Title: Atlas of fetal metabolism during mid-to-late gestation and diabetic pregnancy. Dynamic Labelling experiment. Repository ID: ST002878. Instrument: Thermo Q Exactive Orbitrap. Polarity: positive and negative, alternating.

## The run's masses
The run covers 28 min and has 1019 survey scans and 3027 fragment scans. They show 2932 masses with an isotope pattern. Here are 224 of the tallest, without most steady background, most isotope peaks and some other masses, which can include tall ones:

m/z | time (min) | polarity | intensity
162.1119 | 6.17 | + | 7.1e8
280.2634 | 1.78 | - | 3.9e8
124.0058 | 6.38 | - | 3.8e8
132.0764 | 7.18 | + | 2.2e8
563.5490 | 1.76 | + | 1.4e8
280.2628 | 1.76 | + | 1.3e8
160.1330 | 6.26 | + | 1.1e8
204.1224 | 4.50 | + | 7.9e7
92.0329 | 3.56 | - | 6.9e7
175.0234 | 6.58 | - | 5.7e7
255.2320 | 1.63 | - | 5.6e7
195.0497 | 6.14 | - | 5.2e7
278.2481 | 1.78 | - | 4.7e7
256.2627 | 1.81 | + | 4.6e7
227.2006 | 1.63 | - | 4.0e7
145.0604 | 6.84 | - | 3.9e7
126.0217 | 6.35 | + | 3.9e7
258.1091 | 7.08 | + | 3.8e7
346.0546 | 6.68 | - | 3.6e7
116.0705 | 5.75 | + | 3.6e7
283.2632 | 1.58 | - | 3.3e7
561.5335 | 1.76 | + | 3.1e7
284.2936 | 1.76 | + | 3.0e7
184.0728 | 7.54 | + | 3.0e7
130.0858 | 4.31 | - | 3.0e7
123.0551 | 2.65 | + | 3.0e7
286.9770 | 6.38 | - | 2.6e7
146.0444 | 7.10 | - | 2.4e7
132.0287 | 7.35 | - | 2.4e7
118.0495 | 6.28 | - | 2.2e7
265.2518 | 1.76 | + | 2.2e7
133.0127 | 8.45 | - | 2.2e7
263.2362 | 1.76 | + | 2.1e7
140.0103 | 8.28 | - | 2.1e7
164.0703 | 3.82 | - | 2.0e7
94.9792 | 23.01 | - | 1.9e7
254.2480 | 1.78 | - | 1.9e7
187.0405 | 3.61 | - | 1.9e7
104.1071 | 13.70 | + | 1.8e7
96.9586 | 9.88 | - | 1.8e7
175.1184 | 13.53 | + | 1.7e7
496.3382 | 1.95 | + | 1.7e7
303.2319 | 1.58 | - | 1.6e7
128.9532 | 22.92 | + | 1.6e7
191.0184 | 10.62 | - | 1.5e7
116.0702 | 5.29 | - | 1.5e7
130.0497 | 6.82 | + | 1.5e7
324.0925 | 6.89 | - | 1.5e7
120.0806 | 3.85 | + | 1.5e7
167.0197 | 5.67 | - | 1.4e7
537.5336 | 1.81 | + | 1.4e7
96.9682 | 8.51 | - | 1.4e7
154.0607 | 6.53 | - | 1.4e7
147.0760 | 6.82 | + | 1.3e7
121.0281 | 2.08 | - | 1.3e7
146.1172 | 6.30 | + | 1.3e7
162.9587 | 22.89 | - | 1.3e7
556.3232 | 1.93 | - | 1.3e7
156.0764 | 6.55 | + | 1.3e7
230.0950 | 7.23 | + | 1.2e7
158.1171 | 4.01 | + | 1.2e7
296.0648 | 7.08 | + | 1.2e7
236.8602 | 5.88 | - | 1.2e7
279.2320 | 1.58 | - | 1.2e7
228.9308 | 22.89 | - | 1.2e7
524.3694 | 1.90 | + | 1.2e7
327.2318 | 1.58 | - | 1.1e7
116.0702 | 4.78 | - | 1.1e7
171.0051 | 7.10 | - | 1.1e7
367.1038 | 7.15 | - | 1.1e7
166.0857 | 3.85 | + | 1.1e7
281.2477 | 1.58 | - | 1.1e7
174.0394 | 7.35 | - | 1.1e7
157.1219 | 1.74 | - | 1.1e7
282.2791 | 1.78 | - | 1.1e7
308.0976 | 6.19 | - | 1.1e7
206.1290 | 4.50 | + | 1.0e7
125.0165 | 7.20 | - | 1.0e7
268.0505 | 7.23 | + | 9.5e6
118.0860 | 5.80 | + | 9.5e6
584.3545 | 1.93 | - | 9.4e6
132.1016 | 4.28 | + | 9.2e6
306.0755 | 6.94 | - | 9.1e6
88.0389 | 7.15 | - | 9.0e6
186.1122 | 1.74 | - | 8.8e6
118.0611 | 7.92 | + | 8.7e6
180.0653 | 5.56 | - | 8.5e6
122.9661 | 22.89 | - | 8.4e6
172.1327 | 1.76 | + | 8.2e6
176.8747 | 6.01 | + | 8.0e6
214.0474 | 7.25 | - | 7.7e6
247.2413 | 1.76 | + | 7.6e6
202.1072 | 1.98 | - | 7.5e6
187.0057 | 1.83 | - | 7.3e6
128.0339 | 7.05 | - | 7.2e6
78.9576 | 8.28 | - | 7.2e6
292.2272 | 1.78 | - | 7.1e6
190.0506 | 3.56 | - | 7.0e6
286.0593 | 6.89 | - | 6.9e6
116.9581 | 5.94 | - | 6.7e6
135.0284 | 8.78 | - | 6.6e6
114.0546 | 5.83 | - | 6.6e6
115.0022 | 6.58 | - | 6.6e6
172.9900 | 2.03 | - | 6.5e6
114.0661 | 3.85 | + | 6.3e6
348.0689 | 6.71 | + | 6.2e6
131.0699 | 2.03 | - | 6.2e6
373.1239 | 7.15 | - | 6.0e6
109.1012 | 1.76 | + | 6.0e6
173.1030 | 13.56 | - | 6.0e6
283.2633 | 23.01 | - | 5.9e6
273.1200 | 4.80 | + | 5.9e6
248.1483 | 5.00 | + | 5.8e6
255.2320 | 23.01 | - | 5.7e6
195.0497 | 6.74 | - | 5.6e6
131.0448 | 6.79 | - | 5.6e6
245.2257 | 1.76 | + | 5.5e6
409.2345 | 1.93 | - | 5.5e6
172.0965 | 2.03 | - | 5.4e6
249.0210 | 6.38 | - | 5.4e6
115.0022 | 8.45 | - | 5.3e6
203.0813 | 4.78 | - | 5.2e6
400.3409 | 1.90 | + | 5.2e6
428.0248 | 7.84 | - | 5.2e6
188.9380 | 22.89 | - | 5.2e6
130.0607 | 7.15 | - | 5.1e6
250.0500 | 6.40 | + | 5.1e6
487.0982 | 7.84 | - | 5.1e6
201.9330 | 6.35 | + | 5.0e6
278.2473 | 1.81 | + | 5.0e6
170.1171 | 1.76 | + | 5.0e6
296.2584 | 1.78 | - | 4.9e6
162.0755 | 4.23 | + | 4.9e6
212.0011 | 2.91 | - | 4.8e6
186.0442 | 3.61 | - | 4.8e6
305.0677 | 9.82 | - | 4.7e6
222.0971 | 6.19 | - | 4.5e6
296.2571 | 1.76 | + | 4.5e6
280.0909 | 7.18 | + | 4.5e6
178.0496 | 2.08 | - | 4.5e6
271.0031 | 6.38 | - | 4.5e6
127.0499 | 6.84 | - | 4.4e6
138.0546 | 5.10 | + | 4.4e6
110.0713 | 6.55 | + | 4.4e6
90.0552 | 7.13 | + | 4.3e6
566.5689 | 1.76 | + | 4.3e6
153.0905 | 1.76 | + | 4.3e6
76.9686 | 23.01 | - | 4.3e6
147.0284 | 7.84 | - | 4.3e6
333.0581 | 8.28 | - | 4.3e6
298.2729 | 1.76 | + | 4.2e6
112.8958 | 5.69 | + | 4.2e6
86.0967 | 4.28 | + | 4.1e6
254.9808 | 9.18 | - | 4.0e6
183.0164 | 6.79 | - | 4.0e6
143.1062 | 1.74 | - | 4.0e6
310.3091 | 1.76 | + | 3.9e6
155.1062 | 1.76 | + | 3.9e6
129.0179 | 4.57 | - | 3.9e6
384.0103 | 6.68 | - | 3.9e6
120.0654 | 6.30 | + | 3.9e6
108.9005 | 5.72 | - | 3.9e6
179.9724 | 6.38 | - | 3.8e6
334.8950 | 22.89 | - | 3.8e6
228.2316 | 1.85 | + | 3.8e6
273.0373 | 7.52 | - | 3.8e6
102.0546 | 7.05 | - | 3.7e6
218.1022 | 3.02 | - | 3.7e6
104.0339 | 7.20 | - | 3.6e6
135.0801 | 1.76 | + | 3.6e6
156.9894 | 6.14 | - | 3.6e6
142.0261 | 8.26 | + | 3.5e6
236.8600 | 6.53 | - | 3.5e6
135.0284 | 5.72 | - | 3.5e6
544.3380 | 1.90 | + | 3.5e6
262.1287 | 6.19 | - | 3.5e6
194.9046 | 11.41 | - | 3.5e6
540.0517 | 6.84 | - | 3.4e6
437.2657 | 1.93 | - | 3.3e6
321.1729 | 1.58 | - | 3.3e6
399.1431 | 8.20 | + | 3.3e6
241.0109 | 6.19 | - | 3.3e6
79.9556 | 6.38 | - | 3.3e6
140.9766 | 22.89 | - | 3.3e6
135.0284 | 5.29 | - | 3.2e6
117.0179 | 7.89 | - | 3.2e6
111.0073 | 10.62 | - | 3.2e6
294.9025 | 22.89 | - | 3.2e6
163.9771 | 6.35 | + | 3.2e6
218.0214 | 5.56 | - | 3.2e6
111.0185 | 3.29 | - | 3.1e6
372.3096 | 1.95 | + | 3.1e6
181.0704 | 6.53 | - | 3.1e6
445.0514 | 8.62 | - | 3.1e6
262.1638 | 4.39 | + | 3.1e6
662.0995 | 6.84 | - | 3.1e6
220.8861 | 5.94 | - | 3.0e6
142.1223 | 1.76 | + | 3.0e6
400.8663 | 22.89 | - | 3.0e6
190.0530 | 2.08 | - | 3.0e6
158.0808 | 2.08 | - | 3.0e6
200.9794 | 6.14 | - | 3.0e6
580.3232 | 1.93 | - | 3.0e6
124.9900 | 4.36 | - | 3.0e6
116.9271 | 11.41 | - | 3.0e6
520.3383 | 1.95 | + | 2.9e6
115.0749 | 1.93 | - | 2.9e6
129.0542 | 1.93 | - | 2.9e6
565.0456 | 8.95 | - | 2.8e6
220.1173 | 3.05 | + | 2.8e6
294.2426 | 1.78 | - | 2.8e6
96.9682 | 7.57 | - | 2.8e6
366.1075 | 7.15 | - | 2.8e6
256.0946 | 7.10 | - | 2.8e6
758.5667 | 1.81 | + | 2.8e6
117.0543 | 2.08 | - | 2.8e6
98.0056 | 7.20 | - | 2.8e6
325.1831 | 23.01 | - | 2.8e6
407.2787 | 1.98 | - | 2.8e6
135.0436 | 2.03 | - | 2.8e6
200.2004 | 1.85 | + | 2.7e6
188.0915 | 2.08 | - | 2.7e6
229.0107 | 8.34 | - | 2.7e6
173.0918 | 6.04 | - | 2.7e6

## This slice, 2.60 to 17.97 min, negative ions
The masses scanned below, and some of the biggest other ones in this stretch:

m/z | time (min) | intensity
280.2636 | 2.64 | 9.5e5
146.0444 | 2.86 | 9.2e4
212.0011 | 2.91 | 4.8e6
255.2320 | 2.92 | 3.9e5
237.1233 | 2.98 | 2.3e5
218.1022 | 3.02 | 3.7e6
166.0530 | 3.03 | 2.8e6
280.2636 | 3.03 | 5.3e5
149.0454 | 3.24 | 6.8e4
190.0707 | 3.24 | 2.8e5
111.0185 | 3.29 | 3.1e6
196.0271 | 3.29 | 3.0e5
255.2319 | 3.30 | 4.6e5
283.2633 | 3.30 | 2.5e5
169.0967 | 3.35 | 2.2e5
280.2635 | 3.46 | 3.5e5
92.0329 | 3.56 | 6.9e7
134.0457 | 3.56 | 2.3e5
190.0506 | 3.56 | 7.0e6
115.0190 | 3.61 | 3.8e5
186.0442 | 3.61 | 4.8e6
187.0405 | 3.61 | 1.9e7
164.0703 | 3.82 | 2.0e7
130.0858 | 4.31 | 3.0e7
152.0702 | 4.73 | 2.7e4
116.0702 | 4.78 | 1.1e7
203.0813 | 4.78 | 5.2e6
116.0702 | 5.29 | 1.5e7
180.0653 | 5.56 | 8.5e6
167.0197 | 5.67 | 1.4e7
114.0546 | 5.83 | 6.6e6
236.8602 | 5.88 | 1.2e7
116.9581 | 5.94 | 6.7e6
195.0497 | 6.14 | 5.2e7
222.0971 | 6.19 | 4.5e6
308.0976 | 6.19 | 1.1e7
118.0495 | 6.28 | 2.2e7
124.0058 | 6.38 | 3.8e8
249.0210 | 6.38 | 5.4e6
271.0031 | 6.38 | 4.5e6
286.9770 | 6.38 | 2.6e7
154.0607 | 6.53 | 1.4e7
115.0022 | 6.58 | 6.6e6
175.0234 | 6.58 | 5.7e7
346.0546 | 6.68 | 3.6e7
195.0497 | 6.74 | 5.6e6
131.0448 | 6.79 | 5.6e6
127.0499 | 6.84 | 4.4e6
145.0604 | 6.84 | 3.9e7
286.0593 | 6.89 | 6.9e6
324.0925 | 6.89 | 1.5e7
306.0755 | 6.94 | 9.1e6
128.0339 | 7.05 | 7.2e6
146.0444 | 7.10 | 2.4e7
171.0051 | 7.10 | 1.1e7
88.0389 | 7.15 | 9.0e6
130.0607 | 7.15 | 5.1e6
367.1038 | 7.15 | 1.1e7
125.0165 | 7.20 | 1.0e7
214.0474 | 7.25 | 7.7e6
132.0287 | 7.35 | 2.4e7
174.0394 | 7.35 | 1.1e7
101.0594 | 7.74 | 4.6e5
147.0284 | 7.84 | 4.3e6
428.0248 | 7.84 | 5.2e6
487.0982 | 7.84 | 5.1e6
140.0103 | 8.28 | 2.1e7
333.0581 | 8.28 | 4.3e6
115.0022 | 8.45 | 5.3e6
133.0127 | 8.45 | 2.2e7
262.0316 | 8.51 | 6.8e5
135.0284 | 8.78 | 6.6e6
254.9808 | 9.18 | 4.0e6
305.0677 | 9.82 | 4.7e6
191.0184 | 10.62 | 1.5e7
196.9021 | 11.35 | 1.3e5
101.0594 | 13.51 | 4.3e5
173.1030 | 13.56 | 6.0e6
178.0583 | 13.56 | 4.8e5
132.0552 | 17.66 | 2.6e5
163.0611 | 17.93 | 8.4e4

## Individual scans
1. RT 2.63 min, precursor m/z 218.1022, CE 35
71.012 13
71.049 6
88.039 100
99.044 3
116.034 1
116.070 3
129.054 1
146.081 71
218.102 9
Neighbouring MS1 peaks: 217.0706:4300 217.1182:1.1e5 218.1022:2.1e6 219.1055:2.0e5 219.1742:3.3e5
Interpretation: C9H17NO5, seen as [M-H]-; assigned to pantothenic acid, CC(C)(CO)C(O)C(=O)NCCC(=O)O.

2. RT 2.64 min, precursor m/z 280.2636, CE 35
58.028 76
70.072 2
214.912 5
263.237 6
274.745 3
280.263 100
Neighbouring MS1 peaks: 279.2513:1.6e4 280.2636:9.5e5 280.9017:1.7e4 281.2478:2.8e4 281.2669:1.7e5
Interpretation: The ion is C18H34NO-.

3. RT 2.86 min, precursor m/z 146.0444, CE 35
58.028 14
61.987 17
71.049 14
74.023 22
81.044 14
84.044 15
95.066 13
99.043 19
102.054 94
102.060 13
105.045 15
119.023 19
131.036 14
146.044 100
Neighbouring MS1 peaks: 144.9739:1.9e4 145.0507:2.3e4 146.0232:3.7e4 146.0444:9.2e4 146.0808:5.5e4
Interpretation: Losses from the precursor: CO2 to 102.054. Formula: undetermined. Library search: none. The spectrum may be mixed.

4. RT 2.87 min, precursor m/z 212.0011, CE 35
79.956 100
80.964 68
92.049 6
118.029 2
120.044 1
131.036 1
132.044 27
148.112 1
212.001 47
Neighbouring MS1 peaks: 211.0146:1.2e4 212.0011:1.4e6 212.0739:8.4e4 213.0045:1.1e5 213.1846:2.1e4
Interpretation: Losses from the precursor: SO3 to 132.044. The ion is C8H6NO4S-. This scan alone may not settle the call. Much of the strong signal is not assigned to this ion.

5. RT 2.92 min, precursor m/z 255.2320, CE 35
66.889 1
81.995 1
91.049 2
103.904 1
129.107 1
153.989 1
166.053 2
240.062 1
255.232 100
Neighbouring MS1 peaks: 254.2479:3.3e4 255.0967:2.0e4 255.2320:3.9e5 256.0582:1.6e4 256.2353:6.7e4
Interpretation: Best ion formula, uncertain: C16H31O2-. This scan alone may not settle the call.

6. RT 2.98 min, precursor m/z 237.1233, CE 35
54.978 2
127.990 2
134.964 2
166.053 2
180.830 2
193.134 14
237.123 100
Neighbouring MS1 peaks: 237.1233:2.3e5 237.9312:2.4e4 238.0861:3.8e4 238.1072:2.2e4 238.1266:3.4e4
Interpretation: Losses from the precursor: CO2 to 193.134. Ranked ion formulas (unconfirmed): C12H17N2O3-, score 0.47. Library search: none.

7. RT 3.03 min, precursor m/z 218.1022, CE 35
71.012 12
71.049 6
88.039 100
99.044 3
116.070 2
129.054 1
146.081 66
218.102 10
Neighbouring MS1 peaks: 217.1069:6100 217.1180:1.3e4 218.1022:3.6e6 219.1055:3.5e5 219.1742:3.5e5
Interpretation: C9H17NO5, seen as [M-H]-; assigned to pantothenic acid, CC(C)(CO)C(O)C(=O)NCCC(=O)O.

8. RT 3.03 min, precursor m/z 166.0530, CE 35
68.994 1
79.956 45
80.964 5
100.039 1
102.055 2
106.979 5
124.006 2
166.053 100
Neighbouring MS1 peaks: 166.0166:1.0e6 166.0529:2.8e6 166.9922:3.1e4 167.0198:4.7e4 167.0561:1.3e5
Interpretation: Reads as inorganic or metal-containing ion. This scan alone may not settle the call.

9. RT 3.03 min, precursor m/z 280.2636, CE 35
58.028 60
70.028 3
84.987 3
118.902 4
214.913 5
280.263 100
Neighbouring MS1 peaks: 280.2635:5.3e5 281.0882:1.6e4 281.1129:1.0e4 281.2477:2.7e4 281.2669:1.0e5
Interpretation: Best ion formula, uncertain: C18H34NO-.

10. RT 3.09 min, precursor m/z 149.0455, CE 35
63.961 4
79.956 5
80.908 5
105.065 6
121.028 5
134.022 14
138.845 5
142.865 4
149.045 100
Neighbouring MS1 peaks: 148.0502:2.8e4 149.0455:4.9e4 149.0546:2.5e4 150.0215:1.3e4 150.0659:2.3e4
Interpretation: Best ion formula, uncertain: C5H9O5-. The spectrum may be mixed.

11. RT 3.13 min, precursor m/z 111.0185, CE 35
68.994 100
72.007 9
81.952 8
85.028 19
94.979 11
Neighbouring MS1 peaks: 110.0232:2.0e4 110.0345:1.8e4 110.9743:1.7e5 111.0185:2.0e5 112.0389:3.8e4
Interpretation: Reads as inorganic or metal-containing ion. This scan alone may not settle the call. The spectrum may be mixed.

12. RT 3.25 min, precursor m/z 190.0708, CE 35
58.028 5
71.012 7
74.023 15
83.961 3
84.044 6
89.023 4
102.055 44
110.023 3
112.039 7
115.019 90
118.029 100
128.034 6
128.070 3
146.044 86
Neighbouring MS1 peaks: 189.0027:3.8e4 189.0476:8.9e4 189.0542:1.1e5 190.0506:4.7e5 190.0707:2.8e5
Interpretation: Best ion formula, uncertain: C7H12NO5-. The spectrum may be mixed.

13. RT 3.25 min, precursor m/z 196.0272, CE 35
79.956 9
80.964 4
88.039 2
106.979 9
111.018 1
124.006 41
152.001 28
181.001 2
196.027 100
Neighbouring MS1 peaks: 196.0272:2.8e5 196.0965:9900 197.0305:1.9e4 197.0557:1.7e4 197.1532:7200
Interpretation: Ion C5H10NO5S-, likely [M-H]- of C5H11NO5S; structure open.

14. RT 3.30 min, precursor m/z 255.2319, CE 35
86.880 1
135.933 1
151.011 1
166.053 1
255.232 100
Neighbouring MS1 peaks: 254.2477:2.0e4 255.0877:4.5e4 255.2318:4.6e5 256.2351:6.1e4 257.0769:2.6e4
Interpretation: The ion is C16H31O2-.

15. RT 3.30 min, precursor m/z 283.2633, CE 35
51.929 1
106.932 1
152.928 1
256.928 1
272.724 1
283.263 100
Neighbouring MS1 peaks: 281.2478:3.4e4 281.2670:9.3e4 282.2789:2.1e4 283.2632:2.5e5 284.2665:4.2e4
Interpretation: The ion is C18H35O2-.

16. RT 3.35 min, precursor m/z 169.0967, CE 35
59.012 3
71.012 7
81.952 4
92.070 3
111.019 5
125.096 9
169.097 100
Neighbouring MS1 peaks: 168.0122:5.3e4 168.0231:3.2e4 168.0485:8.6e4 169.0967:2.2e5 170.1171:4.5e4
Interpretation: Best ion formula, uncertain: C8H13N2O2-. The call may need more than this one scan.

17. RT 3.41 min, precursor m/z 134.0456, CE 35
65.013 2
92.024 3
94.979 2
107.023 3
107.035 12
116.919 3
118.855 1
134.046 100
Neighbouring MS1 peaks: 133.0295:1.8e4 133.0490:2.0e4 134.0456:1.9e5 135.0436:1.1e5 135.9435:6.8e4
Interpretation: Losses from the precursor: HCN to 107.035. Small ions: 107.035 C3H7O4-. Formula: undetermined. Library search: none.

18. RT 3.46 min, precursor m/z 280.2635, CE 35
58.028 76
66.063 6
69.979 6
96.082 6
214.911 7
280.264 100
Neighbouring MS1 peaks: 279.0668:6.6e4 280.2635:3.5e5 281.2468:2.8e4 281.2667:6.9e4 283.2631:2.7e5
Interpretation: Ion C18H34NO-, likely [M-H]- of C18H35NO; structure open.

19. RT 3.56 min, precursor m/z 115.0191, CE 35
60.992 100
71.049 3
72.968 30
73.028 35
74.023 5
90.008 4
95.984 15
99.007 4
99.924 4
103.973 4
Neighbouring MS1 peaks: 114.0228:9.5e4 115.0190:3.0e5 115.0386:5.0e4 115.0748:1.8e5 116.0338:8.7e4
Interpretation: Best ion formula, uncertain: C8H3O-. Possibly formed in the source. Much of the strong signal is not assigned to this ion.

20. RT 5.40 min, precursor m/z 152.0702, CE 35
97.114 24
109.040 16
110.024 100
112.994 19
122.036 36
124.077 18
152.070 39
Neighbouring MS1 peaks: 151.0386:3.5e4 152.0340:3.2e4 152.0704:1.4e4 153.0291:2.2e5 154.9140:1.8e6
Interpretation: Losses from the precursor: C3H6 to 110.024. Small ions: 124.077 C7H10NO-, 122.036 C5H4N3O-, 109.040 C5H5N2O-. Formula: undetermined. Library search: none. The spectrum may be mixed.

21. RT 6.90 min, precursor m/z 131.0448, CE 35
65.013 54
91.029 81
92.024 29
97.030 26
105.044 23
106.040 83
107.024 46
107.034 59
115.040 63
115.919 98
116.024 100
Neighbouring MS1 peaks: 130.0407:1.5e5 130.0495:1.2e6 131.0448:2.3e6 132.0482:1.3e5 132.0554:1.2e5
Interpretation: Formula: undetermined. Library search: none.

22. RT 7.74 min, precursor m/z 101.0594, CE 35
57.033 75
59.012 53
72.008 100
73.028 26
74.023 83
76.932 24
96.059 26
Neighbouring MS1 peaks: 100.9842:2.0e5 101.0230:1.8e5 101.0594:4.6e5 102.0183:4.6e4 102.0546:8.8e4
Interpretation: Losses from the precursor: C2H4 to 73.028, C3H6 to 59.012. Formula: undetermined. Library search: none.

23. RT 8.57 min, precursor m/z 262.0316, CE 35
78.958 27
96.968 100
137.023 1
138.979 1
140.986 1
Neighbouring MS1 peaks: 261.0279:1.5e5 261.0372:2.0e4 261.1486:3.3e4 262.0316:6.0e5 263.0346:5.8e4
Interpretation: Reads as inorganic or metal-containing ion.

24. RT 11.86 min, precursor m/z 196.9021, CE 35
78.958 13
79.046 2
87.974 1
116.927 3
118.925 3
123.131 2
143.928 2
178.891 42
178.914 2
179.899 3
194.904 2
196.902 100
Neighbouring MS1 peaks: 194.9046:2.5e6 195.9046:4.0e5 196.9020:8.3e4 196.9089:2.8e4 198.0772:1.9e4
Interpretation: Reads as inorganic or metal-containing ion.

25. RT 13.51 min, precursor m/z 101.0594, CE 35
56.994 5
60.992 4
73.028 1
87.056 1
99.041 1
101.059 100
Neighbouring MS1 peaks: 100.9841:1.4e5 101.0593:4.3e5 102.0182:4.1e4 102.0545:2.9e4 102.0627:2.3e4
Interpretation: Losses from the precursor: C2H4 to 73.028. Small ions: 87.056 C3H7N2O-. Formula: undetermined. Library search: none.

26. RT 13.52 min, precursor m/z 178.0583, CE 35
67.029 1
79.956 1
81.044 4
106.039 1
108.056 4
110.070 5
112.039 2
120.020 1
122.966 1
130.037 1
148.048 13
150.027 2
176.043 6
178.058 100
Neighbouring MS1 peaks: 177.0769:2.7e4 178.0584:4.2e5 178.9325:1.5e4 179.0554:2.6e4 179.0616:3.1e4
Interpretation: Losses from the precursor: C2H4 to 150.027, CH2O to 148.048. Formula: undetermined. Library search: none.

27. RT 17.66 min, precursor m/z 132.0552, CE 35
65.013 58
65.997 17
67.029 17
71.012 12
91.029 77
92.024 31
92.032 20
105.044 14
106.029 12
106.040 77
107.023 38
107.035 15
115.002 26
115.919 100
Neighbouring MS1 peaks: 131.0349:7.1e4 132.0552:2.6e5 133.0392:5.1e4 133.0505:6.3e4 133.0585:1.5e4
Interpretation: Losses from the precursor: HCN to 105.044. Formula: undetermined. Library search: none.

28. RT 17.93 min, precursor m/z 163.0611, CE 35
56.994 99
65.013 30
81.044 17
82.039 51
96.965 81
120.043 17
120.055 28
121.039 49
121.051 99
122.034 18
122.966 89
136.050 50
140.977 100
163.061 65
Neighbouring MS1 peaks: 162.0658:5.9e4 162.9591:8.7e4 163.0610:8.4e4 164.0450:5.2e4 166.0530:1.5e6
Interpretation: Losses from the precursor: HCN to 136.050, C2H2O to 121.051. Formula: undetermined. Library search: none. The spectrum may be mixed.

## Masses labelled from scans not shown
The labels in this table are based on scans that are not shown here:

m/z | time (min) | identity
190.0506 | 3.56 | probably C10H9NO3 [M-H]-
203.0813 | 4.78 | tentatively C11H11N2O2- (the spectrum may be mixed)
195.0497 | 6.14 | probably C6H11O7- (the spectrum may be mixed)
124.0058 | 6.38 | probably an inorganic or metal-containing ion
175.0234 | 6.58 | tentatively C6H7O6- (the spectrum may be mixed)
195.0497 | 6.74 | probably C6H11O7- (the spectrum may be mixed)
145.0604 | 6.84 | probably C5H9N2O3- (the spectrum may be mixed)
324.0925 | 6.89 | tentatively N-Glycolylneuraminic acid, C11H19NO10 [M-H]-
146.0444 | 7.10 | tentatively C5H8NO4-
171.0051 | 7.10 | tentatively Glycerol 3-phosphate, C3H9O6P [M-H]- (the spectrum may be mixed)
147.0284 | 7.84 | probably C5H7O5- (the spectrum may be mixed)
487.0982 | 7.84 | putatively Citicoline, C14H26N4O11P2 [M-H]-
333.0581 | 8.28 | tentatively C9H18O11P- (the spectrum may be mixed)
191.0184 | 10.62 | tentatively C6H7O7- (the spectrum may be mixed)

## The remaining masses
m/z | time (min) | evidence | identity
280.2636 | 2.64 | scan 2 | probably C18H34NO-
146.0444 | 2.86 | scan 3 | unknown
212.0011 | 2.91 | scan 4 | probably C8H6NO4S- (the spectrum may be mixed)
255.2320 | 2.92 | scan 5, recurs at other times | tentatively C16H31O2- (perhaps background, or a peak's tail)
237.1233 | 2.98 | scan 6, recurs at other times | unknown (perhaps background, or a peak's tail)
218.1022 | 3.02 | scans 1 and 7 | likely pantothenic acid, C9H17NO5 [M-H]-
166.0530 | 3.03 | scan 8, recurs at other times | probably an inorganic or metal-containing ion (perhaps background, or a peak's tail)
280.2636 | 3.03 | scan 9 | tentatively C18H34NO-
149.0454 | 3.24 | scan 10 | tentatively C5H9O5- (the spectrum may be mixed)
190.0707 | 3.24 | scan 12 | tentatively C7H12NO5- (the spectrum may be mixed)
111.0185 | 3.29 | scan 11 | probably an inorganic or metal-containing ion
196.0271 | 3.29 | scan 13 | probably C5H11NO5S [M-H]-
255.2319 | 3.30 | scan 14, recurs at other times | probably C16H31O2- (perhaps background, or a peak's tail)
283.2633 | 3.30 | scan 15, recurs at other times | probably C18H35O2- (perhaps background, or a peak's tail)
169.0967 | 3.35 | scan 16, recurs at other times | tentatively C8H13N2O2- (perhaps background, or a peak's tail)
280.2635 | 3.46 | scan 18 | probably C18H35NO [M-H]-
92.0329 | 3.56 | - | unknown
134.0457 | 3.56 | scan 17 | unknown
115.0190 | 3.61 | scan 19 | tentatively C8H3O- (the spectrum may be mixed)
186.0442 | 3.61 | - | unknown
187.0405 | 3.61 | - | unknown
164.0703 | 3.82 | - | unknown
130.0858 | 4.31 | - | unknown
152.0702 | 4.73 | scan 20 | unknown
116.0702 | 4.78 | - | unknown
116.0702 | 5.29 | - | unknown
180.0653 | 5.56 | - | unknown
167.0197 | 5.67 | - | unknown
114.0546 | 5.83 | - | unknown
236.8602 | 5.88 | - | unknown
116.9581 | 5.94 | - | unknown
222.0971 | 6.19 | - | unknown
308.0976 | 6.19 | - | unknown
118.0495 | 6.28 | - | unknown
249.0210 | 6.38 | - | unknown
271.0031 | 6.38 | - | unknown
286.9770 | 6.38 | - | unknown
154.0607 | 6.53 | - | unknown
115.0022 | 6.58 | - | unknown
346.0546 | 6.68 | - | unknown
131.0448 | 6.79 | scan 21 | unknown
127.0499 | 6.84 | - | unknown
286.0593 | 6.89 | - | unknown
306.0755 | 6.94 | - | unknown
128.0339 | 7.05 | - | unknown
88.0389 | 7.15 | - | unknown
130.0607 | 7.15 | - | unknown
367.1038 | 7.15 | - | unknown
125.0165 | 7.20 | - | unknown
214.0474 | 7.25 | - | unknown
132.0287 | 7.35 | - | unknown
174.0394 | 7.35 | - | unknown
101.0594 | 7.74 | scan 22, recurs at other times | unknown (perhaps background, or a peak's tail)
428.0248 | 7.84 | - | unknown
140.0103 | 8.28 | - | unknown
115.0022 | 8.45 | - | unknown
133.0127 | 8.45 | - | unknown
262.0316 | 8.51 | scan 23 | probably an inorganic or metal-containing ion
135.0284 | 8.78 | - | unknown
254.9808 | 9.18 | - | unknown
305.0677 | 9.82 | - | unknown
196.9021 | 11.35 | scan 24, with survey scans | probably an isotope peak of 194.9046
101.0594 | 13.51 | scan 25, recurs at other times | unknown (perhaps background, or a peak's tail)
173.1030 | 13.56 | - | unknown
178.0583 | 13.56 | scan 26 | unknown
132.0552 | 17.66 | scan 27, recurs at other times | unknown (perhaps background, or a peak's tail)
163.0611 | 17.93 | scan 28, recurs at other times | unknown (perhaps background, or a peak's tail)